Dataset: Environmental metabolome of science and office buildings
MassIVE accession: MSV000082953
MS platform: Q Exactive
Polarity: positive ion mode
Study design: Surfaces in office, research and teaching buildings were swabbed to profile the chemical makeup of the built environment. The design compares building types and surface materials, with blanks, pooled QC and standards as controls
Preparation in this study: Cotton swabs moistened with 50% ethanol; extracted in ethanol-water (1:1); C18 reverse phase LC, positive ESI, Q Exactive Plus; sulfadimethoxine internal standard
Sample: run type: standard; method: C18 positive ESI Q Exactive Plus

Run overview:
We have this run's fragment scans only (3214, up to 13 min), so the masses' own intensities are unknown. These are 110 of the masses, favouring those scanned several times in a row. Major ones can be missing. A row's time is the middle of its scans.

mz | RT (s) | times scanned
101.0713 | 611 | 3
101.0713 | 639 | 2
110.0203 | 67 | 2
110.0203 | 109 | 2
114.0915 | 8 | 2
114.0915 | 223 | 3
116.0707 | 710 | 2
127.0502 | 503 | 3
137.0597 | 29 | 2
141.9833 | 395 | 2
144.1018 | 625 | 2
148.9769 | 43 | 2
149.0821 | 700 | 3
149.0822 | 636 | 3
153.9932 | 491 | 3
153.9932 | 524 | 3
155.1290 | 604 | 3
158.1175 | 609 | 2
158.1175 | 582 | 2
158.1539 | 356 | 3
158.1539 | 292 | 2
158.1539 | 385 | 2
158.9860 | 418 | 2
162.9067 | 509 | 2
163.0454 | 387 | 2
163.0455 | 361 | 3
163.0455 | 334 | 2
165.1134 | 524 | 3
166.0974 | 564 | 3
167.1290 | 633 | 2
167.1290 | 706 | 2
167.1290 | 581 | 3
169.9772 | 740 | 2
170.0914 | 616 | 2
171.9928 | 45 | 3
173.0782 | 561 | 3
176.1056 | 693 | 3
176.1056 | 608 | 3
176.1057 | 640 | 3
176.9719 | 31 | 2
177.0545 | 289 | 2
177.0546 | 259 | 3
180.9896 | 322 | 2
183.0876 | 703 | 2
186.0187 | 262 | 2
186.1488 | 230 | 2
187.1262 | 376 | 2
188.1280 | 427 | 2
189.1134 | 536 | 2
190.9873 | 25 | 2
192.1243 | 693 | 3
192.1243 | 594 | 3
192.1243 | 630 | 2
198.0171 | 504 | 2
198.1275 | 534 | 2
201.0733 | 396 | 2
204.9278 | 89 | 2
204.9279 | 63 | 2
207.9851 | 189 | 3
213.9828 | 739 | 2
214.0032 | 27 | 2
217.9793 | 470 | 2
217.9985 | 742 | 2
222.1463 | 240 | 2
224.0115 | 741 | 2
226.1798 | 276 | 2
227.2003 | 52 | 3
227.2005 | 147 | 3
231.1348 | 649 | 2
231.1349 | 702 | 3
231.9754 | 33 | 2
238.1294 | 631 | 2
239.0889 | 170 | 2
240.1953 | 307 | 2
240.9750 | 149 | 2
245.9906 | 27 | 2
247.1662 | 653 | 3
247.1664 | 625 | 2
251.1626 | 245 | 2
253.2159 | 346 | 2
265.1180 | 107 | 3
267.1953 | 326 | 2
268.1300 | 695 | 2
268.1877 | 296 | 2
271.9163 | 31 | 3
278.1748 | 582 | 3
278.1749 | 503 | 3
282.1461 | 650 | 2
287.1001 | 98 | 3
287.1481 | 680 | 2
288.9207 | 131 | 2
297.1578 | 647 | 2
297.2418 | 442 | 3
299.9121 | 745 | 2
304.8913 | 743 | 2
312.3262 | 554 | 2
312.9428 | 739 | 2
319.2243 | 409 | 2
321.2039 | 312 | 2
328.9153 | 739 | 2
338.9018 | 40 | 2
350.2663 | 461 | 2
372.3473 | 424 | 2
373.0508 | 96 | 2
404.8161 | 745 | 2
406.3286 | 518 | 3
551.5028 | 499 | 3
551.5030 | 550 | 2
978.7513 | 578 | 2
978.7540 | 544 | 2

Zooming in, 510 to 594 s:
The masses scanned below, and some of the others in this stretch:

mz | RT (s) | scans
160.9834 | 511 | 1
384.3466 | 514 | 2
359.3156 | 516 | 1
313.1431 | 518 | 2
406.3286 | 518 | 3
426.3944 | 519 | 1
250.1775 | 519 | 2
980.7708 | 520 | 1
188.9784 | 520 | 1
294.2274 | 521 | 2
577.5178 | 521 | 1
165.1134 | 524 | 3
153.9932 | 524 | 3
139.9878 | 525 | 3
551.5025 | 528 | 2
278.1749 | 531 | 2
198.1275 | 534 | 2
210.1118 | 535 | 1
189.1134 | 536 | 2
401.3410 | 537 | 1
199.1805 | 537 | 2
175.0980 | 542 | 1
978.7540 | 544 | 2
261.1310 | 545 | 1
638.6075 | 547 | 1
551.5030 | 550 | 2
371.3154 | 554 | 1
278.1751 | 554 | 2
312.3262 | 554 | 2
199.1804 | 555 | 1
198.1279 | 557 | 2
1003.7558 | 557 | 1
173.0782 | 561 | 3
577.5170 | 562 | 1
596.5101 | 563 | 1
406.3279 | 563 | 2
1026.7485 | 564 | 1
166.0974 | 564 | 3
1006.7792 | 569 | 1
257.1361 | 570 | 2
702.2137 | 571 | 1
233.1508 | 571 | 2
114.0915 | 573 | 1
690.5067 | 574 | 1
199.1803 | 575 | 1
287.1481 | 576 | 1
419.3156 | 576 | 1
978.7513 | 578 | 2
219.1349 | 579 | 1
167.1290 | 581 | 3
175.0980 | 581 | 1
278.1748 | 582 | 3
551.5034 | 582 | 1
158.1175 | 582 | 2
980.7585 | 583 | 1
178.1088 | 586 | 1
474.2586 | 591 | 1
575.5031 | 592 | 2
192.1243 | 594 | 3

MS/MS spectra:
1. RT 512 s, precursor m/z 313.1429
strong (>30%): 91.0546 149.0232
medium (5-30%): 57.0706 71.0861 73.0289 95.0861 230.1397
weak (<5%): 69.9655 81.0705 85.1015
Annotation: Tentatively Benzyl butyl phthalate, CCCCOC(=O)c1ccccc1C(=O)OCc1ccccc1 or a related isomer (C19H20O4, [M+H]+).
Peak assignments: 57.0706 C4H9+ | 71.0861 C5H11+ | 73.0289 C3H5O2+ | 81.0705 C6H9+ | 85.1015 C6H13+ | 91.0546 C7H7+ | 95.0861 C7H11+ | 149.0232 C8H5O3+

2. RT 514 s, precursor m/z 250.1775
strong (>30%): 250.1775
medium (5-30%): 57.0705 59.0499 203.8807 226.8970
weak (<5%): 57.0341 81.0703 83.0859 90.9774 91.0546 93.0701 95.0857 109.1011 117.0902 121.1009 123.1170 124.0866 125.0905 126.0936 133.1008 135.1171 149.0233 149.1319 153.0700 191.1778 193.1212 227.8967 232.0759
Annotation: Likely formula C13H25NO2 ([M+Na]+, ion C13H25NNaO2+). This ion alone may not settle the call.
Peak assignments: 57.0341 C3H5O+ | 57.0705 C4H9+ | 59.0499 C3H7O+ | 81.0703 C6H9+ | 83.0859 C6H11+ | 91.0546 C7H7+ | 93.0701 C7H9+ | 95.0857 C7H11+ | 109.1011 C8H13+ | 117.0902 C6H13O2+ | 121.1009 C9H13+ | 123.1170 C9H15+ | 133.1008 C10H13+ | 135.1171 C10H15+ | 149.1319 C11H17+ | 193.1212 C10H18NaO2+ (C3H7N lost) | 250.1775 precursor

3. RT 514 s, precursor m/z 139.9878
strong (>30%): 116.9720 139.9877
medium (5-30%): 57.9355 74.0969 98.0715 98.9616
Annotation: Reads as nickel adduct ion (NiC4H6N2+).

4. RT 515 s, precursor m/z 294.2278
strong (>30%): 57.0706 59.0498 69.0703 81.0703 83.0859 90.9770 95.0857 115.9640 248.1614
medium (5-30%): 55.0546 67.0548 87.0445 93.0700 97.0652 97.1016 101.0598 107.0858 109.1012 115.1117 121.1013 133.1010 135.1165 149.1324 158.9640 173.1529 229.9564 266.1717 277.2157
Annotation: Ion formula probably C14H32NO5+.
Peak assignments: 55.0546 C4H7+ | 57.0706 C4H9+ | 59.0498 C3H7O+ | 67.0548 C5H7+ | 69.0703 C5H9+ | 81.0703 C6H9+ | 83.0859 C6H11+ | 87.0445 C4H7O2+ | 93.0700 C7H9+ | 95.0857 C7H11+ | 97.0652 C6H9O+ | 97.1016 C7H13+ | 101.0598 C5H9O2+ | 107.0858 C8H11+ | 109.1012 C8H13+ | 115.1117 C7H15O+ | 121.1013 C9H13+ | 133.1010 C10H13+ | 135.1165 C10H15+ | 149.1324 C11H17+

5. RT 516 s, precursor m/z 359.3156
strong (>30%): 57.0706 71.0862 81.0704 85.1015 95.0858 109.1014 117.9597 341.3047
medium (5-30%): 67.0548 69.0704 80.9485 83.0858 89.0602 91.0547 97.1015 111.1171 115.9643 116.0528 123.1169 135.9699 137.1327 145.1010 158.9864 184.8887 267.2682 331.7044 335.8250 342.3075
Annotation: Probably MG 18:0, C21H42O4, as [M+H]+.
Peak assignments: 57.0706 C4H9+ | 67.0548 C5H7+ | 69.0704 C5H9+ | 71.0862 C5H11+ | 81.0704 C6H9+ | 83.0858 C6H11+ | 85.1015 C6H13+ | 91.0547 C7H7+ | 95.0858 C7H11+ | 97.1015 C7H13+ | 109.1014 C8H13+ | 111.1171 C8H15+ | 123.1169 C9H15+ | 137.1327 C10H17+ | 145.1010 C11H13+ | 267.2682 C18H35O+ (C3H8O3 lost) | 341.3047 C21H41O3+ (H2O lost)

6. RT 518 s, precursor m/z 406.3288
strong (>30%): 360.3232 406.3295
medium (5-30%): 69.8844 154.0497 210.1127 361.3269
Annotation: Likely formula C23H45NO3 ([M+Na]+, ion C23H45NNaO3+). This ion alone may not settle the call.
Peak assignments: 360.3232 C22H43NNaO+ (CH2O2 lost) | 406.3295 precursor

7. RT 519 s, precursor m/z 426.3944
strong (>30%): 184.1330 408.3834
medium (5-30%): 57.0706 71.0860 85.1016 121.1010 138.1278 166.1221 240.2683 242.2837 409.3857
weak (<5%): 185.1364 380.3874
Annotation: Likely formula C26H51NO3 ([M+H]+, ion C26H52NO3+). Class: Fatty Acyls.
Chance of each structure for C26H51NO3 [M+H]+: CCCCCCCCCCCCCCCCNC(=O)CCCCCCCCC(=O)O (in silico) 0.20 | not listed 0.80
Peak assignments: 57.0706 C4H9+ | 71.0860 C5H11+ | 85.1016 C6H13+ | 121.1010 C9H13+ | 138.1278 C9H16N+ | 166.1221 C10H16NO+ | 184.1330 C10H18NO2+ | 240.2683 C16H34N+ | 242.2837 C16H36N+ | 408.3834 C26H50NO2+ (H2O lost)

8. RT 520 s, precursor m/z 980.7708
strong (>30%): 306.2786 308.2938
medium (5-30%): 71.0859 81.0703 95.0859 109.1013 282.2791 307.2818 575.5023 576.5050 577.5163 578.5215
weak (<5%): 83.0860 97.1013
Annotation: Low-mass fragments fit 109.1013 C8H13+, 95.0859 C7H11+, 81.0703 C6H9+, 71.0859 C5H11+.

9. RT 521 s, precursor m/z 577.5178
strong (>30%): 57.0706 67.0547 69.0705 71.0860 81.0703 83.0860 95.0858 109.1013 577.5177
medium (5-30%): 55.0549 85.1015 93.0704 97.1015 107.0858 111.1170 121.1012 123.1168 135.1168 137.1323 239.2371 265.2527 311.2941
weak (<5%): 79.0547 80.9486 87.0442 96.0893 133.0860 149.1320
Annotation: Composition C37H69O4+; not identified further. Class: Glycerolipids.
Peak assignments: 55.0549 C4H7+ | 57.0706 C4H9+ | 67.0547 C5H7+ | 69.0705 C5H9+ | 71.0860 C5H11+ | 79.0547 C6H7+ | 81.0703 C6H9+ | 83.0860 C6H11+ | 85.1015 C6H13+ | 87.0442 C4H7O2+ | 93.0704 C7H9+ | 95.0858 C7H11+ | 97.1015 C7H13+ | 107.0858 C8H11+ | 109.1013 C8H13+ | 111.1170 C8H15+ | 121.1012 C9H13+ | 123.1168 C9H15+ | 135.1168 C10H15+ | 137.1323 C10H17+ | 149.1320 C11H17+ | 239.2371 C16H31O+ | 265.2527 C18H33O+ | 311.2941 C20H39O2+ | 577.5177 precursor

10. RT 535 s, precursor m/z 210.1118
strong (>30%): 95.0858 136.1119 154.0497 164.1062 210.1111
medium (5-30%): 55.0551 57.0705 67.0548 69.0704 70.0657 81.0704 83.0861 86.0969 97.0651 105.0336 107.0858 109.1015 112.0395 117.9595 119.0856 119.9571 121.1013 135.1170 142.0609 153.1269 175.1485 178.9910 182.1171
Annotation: Likely formula C11H15NO3 ([M+H]+, ion C11H16NO3+).
Peak assignments: 55.0551 C4H7+ | 57.0705 C4H9+ | 67.0548 C5H7+ | 69.0704 C5H9+ | 70.0657 C4H8N+ | 81.0704 C6H9+ | 83.0861 C6H11+ | 86.0969 C5H12N+ | 95.0858 C7H11+ | 97.0651 C6H9O+ | 105.0336 C7H5O+ | 107.0858 C8H11+ | 109.1015 C8H13+ | 112.0395 C5H6NO2+ (C6H10O lost) | 119.0856 C9H11+ (C2H5NO3 lost) | 121.1013 C9H13+ (C2H3NO3 lost) | 135.1170 C10H15+ (CHNO3 lost) | 136.1119 C9H14N+ (C2H2O3 lost) | 154.0497 C7H8NO3+ (C4H8 lost) | 182.1171 C10H16NO2+ (CO lost) | 210.1111 precursor

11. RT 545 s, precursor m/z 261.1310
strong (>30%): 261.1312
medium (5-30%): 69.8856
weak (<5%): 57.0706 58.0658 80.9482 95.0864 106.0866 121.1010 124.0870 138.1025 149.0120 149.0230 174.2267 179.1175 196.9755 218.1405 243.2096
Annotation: Low-mass fragments fit 138.1025 C7H12N3+, 124.0870 C6H10N3+, 121.1010 C9H13+, 106.0866 C4H12NO2+.

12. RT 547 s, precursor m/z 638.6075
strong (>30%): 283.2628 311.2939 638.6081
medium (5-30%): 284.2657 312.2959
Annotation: Composition C40H80NO4+; not identified further.

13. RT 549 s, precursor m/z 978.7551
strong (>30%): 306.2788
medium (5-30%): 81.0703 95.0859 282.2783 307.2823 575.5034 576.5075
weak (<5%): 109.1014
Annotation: Likely formula C57H104NO9P ([M+H]+, ion C57H105NO9P+).
Chance of each structure for C57H104NO9P [M+H]+: CCCCCC=CCC=CCCCCCCCC(=O)NCCOP(=O)(O)OCC(COC(=O)CCCCCCCCCCCCCCC)OC(=O)CCCCCCCC=CCC=CCCCCC 0.45 | CCCCCC=CCC=CCCCCCCCC(=O)NCCOP(=O)(O)OCC(COC(=O)CCCCCCCC=CCC=CCCCCC)OC(=O)CCCCCCCCCCCCCCC 0.25 | not listed 0.30
Peak assignments: 81.0703 C6H9+ | 95.0859 C7H11+ | 109.1014 C8H13+ | 306.2788 C20H36NO+ | 575.5034 C37H67O4+

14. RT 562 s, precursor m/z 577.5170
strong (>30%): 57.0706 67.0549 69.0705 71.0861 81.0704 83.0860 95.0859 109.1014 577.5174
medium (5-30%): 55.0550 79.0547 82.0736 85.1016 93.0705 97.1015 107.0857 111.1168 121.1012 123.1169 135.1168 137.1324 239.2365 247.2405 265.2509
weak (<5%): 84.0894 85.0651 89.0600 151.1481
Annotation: Composition C37H69O4+; not identified further. Class: Glycerolipids.
Peak assignments: 55.0550 C4H7+ | 57.0706 C4H9+ | 67.0549 C5H7+ | 69.0705 C5H9+ | 71.0861 C5H11+ | 79.0547 C6H7+ | 81.0704 C6H9+ | 83.0860 C6H11+ | 85.0651 C5H9O+ | 85.1016 C6H13+ | 93.0705 C7H9+ | 95.0859 C7H11+ | 97.1015 C7H13+ | 107.0857 C8H11+ | 109.1014 C8H13+ | 111.1168 C8H15+ | 121.1012 C9H13+ | 123.1169 C9H15+ | 135.1168 C10H15+ | 137.1324 C10H17+ | 151.1481 C11H19+ | 239.2365 C16H31O+ | 577.5174 precursor

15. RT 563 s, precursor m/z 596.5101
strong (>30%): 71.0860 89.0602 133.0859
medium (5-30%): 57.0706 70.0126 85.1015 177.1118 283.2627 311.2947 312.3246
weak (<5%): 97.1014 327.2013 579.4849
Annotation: Likely formula C32H66O8 ([M+NH4]+, ion C32H70NO8+). Class: Organooxygen compounds.
Chance of each structure for C32H66O8 [M+NH4]+: CCCCCCCCCCCCCCCCCCOCCOCCOCCOCCOCCOCCOCCO 0.51 | not listed 0.49
Peak assignments: 57.0706 C4H9+ | 71.0860 C5H11+ | 85.1015 C6H13+ | 97.1014 C7H13+ | 283.2627 C18H35O2+ | 311.2947 C20H39O2+ | 327.2013 C14H31O8+ | 579.4849 C32H67O8+ (NH3 lost)

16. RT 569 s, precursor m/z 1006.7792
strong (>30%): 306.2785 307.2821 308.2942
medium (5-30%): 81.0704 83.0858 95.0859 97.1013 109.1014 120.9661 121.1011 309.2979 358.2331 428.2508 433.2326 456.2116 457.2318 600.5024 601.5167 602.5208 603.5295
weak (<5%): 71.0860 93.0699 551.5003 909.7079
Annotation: Ion formula probably C59H109NO9P+.

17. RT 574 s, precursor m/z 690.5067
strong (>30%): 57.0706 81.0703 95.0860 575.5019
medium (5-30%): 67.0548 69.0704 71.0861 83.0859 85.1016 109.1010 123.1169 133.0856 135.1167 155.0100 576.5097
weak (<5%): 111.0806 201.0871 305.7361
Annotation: Composition C37H73NO8P+; not identified further. Class: Glycerophospholipids.
Peak assignments: 57.0706 C4H9+ | 67.0548 C5H7+ | 69.0704 C5H9+ | 71.0861 C5H11+ | 81.0703 C6H9+ | 83.0859 C6H11+ | 85.1016 C6H13+ | 95.0860 C7H11+ | 109.1010 C8H13+ | 111.0806 C7H11O+ | 123.1169 C9H15+ | 135.1167 C10H15+ | 155.0100 C3H8O5P+

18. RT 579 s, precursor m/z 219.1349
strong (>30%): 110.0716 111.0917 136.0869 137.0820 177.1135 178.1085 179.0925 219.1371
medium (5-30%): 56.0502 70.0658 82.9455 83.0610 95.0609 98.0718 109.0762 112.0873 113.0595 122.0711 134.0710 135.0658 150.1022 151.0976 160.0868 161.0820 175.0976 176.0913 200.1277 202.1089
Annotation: Composition C10H15N6+; not identified further.
Peak assignments: 56.0502 C3H6N+ | 70.0658 C4H8N+ | 83.0610 C4H7N2+ | 95.0609 C5H7N2+ | 98.0718 C4H8N3+ | 109.0762 C6H9N2+ | 110.0716 C5H8N3+ | 111.0917 C6H11N2+ | 112.0873 C5H10N3+ | 122.0711 C6H8N3+ (C4H7N3 lost) | 134.0710 C7H8N3+ (C3H7N3 lost) | 135.0658 C6H7N4+ (C4H8N2 lost) | 136.0869 C7H10N3+ (C3H5N3 lost) | 137.0820 C6H9N4+ (C4H6N2 lost) | 150.1022 C8H12N3+ (C2H3N3 lost) | 151.0976 C7H11N4+ (C3H4N2 lost) | 160.0868 C9H10N3+ (CH5N3 lost) | 161.0820 C8H9N4+ (C2H6N2 lost) | 175.0976 C9H11N4+ (CH4N2 lost) | 178.1085 C8H12N5+ (C2H3N lost) | 202.1089 C10H12N5+ (NH3 lost) | 219.1371 precursor

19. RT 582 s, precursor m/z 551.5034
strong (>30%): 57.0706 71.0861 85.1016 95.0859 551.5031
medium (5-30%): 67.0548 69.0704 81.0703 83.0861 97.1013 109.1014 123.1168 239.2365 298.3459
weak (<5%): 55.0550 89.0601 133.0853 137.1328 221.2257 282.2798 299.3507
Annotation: Ion formula probably C35H67O4+.
Peak assignments: 55.0550 C4H7+ | 57.0706 C4H9+ | 67.0548 C5H7+ | 69.0704 C5H9+ | 71.0861 C5H11+ | 81.0703 C6H9+ | 83.0861 C6H11+ | 85.1016 C6H13+ | 95.0859 C7H11+ | 97.1013 C7H13+ | 109.1014 C8H13+ | 123.1168 C9H15+ | 137.1328 C10H17+ | 239.2365 C16H31O+ | 551.5031 precursor

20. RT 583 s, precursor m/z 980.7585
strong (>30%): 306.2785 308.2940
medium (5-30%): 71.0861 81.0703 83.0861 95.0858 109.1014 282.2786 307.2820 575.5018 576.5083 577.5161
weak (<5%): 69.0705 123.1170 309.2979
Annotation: Ion formula probably C57H105NO9P+. The selected precursor is its M+2 isotope peak.

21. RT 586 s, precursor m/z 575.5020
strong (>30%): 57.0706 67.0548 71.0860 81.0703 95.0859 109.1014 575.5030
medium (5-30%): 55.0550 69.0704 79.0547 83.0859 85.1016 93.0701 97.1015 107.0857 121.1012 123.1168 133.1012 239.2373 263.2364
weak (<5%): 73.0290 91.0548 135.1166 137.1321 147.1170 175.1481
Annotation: Composition C37H67O4+; not identified further. Class: Glycerolipids.
Peak assignments: 55.0550 C4H7+ | 57.0706 C4H9+ | 67.0548 C5H7+ | 69.0704 C5H9+ | 71.0860 C5H11+ | 73.0290 C3H5O2+ | 79.0547 C6H7+ | 81.0703 C6H9+ | 83.0859 C6H11+ | 85.1016 C6H13+ | 91.0548 C7H7+ | 93.0701 C7H9+ | 95.0859 C7H11+ | 97.1015 C7H13+ | 107.0857 C8H11+ | 109.1014 C8H13+ | 121.1012 C9H13+ | 123.1168 C9H15+ | 133.1012 C10H13+ | 135.1166 C10H15+ | 137.1321 C10H17+ | 147.1170 C11H15+ | 175.1481 C13H19+ | 239.2373 C16H31O+ | 575.5030 precursor

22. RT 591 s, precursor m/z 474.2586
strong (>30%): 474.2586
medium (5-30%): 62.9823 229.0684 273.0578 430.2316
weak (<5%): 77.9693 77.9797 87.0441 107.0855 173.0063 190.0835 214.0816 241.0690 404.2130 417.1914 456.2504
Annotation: Low-mass fragments fit 107.0855 C8H11+, 87.0441 C4H7O2+.

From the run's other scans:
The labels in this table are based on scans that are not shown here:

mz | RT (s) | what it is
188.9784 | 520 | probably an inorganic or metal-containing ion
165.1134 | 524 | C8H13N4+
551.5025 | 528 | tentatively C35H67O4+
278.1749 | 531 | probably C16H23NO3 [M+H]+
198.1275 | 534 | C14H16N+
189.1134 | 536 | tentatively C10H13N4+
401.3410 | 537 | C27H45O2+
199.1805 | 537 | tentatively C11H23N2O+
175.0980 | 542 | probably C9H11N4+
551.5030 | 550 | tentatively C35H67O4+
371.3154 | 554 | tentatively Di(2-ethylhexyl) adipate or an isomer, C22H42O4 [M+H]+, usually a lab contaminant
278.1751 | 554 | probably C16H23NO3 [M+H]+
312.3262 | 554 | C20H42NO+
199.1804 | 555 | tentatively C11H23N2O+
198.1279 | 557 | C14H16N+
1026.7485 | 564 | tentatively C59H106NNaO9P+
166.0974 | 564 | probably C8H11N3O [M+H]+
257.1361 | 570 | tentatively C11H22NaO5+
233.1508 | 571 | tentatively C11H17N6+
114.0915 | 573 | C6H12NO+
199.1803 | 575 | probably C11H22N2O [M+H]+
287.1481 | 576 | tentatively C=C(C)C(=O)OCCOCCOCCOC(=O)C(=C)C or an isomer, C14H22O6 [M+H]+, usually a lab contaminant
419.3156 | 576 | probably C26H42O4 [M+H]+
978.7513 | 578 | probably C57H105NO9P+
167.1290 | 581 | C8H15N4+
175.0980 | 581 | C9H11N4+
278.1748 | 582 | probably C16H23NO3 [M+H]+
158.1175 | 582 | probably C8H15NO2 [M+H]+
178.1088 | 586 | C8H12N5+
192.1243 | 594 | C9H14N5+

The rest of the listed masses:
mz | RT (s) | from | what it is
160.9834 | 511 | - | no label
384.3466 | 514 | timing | probably [M+H]+ of the molecule that gives 406.3286 (C23H45NO3)
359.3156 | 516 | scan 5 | likely MG 18:0, C21H42O4 [M+H]+
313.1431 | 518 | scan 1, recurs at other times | tentatively Benzyl butyl phthalate or an isomer, C19H20O4 [M+H]+, usually a lab contaminant (perhaps background, or a peak's tail)
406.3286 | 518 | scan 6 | probably C23H45NO3 [M+Na]+
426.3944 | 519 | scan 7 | probably C26H51NO3 [M+H]+
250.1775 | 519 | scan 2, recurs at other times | probably C13H25NO2 [M+Na]+ (perhaps background, or a peak's tail)
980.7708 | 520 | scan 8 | no label
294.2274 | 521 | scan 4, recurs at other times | tentatively C14H32NO5+ (perhaps background, or a peak's tail)
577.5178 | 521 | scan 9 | C37H69O4+
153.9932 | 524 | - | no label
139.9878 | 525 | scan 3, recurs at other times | probably a nickel adduct ion (perhaps background, or a peak's tail)
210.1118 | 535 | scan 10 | probably C11H15NO3 [M+H]+
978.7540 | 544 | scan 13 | probably C57H104NO9P [M+H]+
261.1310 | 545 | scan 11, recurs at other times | no label (perhaps background, or a peak's tail)
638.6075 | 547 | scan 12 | probably C40H80NO4+
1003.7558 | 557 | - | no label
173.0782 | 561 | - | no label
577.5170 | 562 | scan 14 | C37H69O4+
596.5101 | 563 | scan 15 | probably C32H66O8 [M+NH4]+
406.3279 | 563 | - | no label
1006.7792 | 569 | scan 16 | tentatively C59H109NO9P+
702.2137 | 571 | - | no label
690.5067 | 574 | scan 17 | C37H73NO8P+
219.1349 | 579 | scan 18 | C10H15N6+
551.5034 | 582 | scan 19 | tentatively C35H67O4+
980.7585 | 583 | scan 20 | perhaps an isotope peak of C57H105NO9P+
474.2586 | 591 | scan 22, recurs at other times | no label (perhaps background, or a peak's tail)
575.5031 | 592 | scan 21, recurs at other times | C37H67O4+ (perhaps background, or a peak's tail)

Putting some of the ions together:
- At 518 s, 2 masses probably come from one molecule, C23H45NO3: 406.3286 [M+Na]+ and 384.3466 [M+H]+.